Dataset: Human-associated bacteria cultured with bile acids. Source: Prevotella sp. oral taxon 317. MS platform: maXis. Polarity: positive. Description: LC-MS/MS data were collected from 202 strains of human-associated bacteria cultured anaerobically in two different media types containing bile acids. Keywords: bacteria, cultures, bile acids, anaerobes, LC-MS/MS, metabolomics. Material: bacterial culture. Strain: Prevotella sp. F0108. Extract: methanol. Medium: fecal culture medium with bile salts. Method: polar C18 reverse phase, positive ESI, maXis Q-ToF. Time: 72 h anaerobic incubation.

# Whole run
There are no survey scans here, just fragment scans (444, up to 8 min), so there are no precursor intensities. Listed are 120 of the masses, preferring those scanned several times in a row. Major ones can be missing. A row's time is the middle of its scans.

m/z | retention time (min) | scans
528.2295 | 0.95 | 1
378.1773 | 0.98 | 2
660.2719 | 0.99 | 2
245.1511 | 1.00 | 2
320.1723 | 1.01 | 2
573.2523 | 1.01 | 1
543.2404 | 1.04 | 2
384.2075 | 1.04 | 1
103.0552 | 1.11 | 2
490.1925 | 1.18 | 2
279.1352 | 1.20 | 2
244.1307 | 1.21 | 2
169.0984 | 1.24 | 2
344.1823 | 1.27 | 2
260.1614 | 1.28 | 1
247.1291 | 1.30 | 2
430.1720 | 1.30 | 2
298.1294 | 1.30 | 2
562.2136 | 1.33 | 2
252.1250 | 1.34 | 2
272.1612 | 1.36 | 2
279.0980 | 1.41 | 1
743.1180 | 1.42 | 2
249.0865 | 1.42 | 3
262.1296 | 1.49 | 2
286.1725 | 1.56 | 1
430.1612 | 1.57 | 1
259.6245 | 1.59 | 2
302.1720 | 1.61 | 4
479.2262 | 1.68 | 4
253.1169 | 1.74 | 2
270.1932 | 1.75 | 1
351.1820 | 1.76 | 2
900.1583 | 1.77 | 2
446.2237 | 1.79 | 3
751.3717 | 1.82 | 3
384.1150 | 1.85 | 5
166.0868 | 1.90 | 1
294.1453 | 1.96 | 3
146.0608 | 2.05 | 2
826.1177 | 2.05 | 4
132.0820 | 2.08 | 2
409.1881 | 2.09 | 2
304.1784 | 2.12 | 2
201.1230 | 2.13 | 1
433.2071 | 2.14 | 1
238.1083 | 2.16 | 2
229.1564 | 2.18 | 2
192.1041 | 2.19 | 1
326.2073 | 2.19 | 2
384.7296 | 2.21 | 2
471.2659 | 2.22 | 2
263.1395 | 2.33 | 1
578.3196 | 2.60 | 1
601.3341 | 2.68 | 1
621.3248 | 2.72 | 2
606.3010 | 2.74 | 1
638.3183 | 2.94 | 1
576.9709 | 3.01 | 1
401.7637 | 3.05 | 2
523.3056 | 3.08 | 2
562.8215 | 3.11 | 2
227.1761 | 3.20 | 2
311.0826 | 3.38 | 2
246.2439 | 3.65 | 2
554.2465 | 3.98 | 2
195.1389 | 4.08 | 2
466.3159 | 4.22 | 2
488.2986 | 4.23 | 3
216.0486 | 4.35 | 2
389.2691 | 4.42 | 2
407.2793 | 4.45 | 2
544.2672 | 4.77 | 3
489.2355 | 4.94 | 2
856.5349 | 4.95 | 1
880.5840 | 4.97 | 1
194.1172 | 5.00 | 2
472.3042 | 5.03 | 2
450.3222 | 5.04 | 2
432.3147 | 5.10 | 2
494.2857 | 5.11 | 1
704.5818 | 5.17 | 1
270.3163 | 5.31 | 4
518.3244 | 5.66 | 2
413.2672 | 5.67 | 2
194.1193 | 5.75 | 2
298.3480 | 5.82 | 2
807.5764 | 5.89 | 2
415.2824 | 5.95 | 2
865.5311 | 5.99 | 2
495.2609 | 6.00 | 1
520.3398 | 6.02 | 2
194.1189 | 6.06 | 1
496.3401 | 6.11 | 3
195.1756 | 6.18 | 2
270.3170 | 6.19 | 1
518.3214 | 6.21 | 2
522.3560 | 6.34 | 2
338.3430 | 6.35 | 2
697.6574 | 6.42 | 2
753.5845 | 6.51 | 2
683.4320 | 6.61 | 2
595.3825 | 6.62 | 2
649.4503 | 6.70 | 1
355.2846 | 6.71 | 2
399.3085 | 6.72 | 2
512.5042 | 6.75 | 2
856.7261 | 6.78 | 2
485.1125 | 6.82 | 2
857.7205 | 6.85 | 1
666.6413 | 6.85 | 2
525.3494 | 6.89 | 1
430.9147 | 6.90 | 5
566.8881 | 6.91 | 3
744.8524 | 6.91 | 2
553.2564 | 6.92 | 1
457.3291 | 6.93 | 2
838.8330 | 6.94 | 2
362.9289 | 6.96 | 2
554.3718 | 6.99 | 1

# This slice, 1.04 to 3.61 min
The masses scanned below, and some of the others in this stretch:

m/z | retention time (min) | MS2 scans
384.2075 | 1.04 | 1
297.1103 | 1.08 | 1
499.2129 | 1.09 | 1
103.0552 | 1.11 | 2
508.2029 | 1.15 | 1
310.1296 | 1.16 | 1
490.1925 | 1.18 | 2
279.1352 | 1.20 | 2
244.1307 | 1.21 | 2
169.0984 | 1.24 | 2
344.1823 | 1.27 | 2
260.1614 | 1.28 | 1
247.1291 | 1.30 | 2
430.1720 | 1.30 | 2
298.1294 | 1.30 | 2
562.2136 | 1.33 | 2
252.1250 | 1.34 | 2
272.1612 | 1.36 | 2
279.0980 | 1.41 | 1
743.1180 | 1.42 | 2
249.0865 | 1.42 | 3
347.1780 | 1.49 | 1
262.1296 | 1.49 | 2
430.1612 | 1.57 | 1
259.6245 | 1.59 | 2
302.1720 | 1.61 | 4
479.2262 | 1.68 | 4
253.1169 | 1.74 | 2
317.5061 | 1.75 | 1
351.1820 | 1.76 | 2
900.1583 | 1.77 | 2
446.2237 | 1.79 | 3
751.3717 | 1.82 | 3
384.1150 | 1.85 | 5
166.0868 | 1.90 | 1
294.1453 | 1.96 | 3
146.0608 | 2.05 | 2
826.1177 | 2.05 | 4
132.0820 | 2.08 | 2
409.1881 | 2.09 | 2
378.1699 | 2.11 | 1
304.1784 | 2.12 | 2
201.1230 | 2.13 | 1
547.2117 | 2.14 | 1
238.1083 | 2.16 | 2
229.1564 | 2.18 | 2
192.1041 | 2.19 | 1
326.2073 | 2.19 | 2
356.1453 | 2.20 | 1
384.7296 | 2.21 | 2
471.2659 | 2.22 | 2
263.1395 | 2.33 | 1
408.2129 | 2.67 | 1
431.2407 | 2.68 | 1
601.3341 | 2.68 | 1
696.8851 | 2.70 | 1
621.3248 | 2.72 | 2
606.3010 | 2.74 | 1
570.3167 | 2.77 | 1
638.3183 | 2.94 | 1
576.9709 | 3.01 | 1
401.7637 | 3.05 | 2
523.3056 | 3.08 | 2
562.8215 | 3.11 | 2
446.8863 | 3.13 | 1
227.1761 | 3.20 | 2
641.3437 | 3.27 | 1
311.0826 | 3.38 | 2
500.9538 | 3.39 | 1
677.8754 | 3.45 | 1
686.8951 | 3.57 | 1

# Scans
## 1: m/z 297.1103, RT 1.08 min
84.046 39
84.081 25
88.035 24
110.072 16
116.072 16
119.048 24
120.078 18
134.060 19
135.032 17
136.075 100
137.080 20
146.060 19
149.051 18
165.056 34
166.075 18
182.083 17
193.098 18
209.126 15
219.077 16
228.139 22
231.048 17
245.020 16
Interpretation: Tentative composition C13H17N2O6+. A better scan would help confirm this.

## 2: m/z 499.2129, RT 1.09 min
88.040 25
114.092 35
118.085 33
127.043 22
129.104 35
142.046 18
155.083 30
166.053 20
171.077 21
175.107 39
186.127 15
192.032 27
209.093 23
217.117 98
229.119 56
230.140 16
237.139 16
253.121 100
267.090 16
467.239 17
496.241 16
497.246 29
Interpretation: Mass differences fit C12H20O10 to 175.107. Fragments with one fitting formula: 171.077 C7H11N2O3+, 114.092 C6H12NO+, 88.040 C3H6NO2+.

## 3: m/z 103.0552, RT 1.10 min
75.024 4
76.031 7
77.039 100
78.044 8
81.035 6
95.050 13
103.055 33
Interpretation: Fragments with one fitting formula: 77.039 C6H5+.

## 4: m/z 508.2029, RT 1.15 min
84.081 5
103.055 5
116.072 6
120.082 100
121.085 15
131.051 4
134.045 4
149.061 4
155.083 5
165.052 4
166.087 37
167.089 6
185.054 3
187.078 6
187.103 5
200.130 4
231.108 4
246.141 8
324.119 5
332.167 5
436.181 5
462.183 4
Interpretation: Tentative composition C21H34NO13+. Another ion of the same compound would help confirm this.
Assigned peaks:
- m/z 200.130 C10H18NO3+
- m/z 166.087 C9H12NO2+
- m/z 134.045 C4H8NO4+
- m/z 120.082 C8H10N+
- m/z 116.072 C5H10NO2+
- m/z 103.055 C8H7+
- m/z 84.081 C5H10N+

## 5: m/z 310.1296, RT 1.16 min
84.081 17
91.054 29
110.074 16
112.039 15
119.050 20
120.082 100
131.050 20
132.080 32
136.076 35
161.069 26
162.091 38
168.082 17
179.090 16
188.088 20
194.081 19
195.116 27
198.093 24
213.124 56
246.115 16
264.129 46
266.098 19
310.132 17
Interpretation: Composition C15H20NO6+; not identified further. A better scan would help confirm this.

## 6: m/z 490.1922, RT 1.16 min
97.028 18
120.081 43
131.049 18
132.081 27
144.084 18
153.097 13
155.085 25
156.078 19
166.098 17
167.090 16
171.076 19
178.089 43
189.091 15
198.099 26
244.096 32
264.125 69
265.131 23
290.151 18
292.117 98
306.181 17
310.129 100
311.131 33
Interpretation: Composition C21H32NO12+; not identified further.

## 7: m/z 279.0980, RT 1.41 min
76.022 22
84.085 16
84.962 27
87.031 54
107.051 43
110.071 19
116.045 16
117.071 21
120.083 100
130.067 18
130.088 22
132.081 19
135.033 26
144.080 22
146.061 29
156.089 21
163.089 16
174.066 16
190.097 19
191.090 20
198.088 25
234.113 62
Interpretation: Tentative composition C13H15N2O5+. A better scan would help confirm this.

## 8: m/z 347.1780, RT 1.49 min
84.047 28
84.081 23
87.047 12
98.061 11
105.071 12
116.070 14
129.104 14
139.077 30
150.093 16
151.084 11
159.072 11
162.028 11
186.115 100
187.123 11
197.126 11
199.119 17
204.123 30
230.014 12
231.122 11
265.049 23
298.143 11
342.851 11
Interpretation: Fragments with one fitting formula: 150.093 C9H12NO+, 105.071 C8H9+, 98.061 C5H8NO+, 84.081 C5H10N+.

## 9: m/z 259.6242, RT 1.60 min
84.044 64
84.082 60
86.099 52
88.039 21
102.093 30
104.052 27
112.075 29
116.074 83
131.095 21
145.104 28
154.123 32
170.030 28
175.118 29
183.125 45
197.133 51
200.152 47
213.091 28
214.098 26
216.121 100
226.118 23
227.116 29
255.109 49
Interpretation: No annotation.

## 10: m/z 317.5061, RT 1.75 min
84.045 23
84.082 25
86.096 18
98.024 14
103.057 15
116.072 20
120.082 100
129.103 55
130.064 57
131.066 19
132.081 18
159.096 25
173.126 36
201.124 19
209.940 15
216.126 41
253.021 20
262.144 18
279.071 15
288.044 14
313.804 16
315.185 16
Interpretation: Fragments with one fitting formula: 116.072 C5H10NO2+, 98.024 C4H4NO2+, 84.082 C5H10N+, 84.045 C4H6NO+.

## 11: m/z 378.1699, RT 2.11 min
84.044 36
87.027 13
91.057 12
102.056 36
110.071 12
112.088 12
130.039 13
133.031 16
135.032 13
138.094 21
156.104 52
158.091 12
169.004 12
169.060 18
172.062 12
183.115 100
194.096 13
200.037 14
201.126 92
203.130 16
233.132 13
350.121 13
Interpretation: Tentative composition C15H28N3O6S+.
Ranked candidates for C15H27N3O6S [M+H]+:
- 0.15 Glu-Val-Met, CSCCC(NC(=O)C(NC(=O)C(N)CCC(=O)O)C(C)C)C(=O)O
- 0.06 Val-Glu-Met, CSCCC(NC(=O)C(CCC(=O)O)NC(=O)C(N)C(C)C)C(=O)O
- 0.79 other
Assigned peaks:
- m/z 233.132 C13H17N2O2+
- m/z 194.096 C6H16N3O2S+
- m/z 183.115 C9H15N2O2+
- m/z 172.062 C7H10NO4+
- m/z 156.104 C8H14NO2+
- m/z 135.032 C7H5NO2+•
- m/z 112.088 C5H10N3+
- m/z 110.071 C5H8N3+
- m/z 102.056 C4H8NO2+
- m/z 87.027 C4H7S+
- m/z 84.044 C4H6NO+

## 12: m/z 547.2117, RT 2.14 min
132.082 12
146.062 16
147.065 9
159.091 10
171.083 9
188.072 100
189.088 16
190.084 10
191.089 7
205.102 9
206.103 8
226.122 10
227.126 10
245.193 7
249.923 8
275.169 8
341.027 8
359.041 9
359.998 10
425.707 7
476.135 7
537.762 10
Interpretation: Fragments with one fitting formula: 132.082 C9H10N+.

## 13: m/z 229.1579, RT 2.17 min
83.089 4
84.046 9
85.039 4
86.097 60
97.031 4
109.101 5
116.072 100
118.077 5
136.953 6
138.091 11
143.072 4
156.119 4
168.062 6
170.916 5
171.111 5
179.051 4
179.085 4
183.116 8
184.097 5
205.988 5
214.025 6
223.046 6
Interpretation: Fragments with one fitting formula: 109.101 C8H13+, 84.046 C4H6NO+.

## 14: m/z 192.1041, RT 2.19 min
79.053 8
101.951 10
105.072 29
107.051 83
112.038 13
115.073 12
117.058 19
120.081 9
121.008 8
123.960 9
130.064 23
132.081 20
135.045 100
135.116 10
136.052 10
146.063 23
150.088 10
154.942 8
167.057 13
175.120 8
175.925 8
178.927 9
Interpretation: Mass differences fit C2H6O to 146.063. Fragments with one fitting formula: 120.081 C8H10N+, 107.051 C7H7O+.

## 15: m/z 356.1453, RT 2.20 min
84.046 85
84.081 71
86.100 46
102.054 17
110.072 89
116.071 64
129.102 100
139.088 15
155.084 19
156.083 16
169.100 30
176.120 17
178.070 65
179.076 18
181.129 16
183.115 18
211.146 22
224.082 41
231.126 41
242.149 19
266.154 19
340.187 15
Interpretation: Fragments with one fitting formula: 156.083 C11H10N+, 139.088 C7H11N2O+, 116.071 C5H10NO2+, 84.081 C5H10N+.

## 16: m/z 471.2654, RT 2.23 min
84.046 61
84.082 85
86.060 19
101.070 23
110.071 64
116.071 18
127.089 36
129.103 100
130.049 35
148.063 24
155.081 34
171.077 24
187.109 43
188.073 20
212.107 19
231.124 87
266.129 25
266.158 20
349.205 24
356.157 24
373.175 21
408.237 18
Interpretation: Fragments with one fitting formula: 116.071 C5H10NO2+, 86.060 C4H8NO+, 84.082 C5H10N+, 84.046 C4H6NO+.

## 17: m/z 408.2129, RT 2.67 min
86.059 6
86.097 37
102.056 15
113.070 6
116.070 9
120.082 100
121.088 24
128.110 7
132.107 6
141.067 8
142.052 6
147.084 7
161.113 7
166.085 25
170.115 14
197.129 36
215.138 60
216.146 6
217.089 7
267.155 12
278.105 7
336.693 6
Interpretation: [M+H]+ of C20H29N3O6; a weak lead is Glu-Ile-Phe, CCC(C)C(NC(=O)C(N)CCC(=O)O)C(=O)NC(Cc1ccccc1)C(=O)O or something close to it.
Ranked candidates for C20H29N3O6 [M+H]+:
- 0.21 Glu-Ile-Phe, CCC(C)C(NC(=O)C(N)CCC(=O)O)C(=O)NC(Cc1ccccc1)C(=O)O
- 0.11 Glu-Leu-Phe, CC(C)CC(NC(=O)C(N)CCC(=O)O)C(=O)NC(Cc1ccccc1)C(=O)O
- 0.06 Leu-Glu-Phe, CC(C)CC(N)C(=O)NC(CCC(=O)O)C(=O)NC(Cc1ccccc1)C(=O)O
- 0.03 Ile-Glu-Phe, CCC(C)C(N)C(=O)NC(CCC(=O)O)C(=O)NC(Cc1ccccc1)C(=O)O
- 0.59 other
Assigned peaks:
- m/z 278.105 C14H16NO5+
- m/z 197.129 C10H17N2O2+
- m/z 141.067 C6H9N2O2+
- m/z 120.082 C8H10N+
- m/z 102.056 C4H8NO2+
- m/z 86.097 C5H12N+

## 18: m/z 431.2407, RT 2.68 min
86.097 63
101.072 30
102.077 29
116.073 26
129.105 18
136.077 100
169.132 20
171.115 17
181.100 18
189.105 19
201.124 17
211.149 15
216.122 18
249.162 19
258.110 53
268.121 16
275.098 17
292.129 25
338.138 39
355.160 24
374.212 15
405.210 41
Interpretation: Fragments with one fitting formula: 101.072 C4H9N2O+, 86.097 C5H12N+.

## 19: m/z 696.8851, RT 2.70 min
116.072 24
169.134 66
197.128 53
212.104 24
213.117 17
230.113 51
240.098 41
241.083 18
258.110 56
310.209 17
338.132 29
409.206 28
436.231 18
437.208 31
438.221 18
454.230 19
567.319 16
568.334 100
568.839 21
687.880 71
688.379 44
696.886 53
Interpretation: Fragments with one fitting formula: 116.072 C5H10NO2+.

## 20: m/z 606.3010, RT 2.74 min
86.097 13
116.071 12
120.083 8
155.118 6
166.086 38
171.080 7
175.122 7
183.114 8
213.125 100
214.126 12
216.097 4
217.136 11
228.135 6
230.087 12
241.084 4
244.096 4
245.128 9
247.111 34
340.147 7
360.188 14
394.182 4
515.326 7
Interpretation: Fragments with one fitting formula: 116.071 C5H10NO2+, 86.097 C5H12N+.

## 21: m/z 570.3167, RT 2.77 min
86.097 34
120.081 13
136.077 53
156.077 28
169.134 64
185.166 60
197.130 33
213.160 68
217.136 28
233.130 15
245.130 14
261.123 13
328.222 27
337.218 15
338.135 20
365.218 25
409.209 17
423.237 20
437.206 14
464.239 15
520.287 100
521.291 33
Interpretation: Fragments with one fitting formula: 136.077 C8H10NO+, 86.097 C5H12N+.

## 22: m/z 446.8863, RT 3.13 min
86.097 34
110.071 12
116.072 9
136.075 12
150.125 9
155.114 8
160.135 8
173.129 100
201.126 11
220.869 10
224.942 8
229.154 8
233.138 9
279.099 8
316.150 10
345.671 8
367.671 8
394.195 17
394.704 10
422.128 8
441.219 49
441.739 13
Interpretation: Fragments with one fitting formula: 160.135 C8H18NO2+, 116.072 C5H10NO2+, 86.097 C5H12N+.

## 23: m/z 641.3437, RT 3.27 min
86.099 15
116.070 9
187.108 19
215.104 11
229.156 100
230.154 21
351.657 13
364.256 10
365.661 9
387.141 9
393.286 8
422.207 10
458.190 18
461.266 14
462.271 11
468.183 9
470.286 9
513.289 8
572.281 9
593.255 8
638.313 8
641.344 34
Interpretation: Unknown.

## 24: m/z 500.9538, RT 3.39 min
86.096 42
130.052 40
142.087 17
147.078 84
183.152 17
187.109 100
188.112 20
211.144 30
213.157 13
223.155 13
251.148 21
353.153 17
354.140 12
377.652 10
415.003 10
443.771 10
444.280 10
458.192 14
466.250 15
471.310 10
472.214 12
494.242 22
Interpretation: Fragments with one fitting formula: 86.096 C5H12N+.

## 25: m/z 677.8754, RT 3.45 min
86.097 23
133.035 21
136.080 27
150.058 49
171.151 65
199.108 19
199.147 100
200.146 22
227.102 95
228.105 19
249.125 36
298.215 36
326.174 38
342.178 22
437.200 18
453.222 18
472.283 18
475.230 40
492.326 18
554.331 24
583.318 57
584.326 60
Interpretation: Fragments with one fitting formula: 171.151 C9H19N2O+, 86.097 C5H12N+.

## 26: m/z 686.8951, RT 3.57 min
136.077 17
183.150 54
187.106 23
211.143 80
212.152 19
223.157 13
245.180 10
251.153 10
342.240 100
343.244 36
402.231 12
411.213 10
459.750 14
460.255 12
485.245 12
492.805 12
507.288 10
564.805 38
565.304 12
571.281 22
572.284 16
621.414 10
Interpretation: Fragments with one fitting formula: 136.077 C8H10NO+.

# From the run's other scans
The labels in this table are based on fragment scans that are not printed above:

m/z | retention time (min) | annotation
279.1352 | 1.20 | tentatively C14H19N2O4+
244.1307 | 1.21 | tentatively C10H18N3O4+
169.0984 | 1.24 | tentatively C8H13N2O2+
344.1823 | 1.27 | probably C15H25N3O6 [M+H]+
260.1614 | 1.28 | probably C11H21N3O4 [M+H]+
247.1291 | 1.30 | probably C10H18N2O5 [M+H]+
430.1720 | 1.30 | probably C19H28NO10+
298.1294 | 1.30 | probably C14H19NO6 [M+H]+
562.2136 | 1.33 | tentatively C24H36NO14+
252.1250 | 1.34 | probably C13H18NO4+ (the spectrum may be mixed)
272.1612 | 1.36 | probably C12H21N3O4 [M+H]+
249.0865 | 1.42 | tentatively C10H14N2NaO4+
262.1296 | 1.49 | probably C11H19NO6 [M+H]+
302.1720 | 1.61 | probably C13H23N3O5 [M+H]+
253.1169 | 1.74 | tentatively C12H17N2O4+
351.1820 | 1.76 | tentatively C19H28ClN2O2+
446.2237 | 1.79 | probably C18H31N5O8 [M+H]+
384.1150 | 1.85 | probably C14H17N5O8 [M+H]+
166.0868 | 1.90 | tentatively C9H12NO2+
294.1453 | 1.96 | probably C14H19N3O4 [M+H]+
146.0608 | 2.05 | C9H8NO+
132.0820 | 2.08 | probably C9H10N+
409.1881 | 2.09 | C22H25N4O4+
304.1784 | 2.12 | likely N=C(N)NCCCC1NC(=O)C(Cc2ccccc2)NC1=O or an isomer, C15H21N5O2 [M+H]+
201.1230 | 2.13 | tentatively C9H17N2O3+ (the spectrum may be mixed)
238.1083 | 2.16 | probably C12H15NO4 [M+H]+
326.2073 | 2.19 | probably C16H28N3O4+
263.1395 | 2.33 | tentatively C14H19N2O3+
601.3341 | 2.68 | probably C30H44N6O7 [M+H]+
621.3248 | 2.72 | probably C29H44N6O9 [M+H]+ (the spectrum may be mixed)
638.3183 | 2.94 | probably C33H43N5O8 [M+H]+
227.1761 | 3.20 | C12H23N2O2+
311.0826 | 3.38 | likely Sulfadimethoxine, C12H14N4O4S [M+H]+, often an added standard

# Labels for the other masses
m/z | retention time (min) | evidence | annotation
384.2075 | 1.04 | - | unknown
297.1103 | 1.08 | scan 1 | tentatively C13H17N2O6+
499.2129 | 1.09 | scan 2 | unknown
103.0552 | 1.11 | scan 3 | unknown
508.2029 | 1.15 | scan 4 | tentatively C21H34NO13+
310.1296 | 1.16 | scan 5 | probably C15H20NO6+
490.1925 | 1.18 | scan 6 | probably C21H32NO12+
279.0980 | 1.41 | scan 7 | tentatively C13H15N2O5+
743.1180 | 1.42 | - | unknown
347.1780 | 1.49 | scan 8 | unknown
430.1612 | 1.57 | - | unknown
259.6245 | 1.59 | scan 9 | unknown
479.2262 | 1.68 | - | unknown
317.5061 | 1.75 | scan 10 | unknown
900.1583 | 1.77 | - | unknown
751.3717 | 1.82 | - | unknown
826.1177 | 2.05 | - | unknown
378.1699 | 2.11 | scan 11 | tentatively C15H28N3O6S+
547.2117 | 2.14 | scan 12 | unknown
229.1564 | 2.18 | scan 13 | unknown
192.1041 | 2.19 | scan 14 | unknown
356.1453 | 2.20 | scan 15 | unknown
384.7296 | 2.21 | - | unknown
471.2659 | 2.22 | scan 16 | unknown
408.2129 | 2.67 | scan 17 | tentatively Glu-Ile-Phe or an isomer, C20H29N3O6 [M+H]+
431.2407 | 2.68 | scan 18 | unknown
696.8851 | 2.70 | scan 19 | unknown
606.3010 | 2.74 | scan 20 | unknown
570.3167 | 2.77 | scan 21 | unknown
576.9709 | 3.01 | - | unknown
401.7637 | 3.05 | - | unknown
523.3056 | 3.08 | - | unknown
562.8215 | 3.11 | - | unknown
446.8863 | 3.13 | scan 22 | unknown
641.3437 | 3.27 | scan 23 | unknown
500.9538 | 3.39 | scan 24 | unknown
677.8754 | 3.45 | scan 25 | unknown
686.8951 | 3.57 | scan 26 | unknown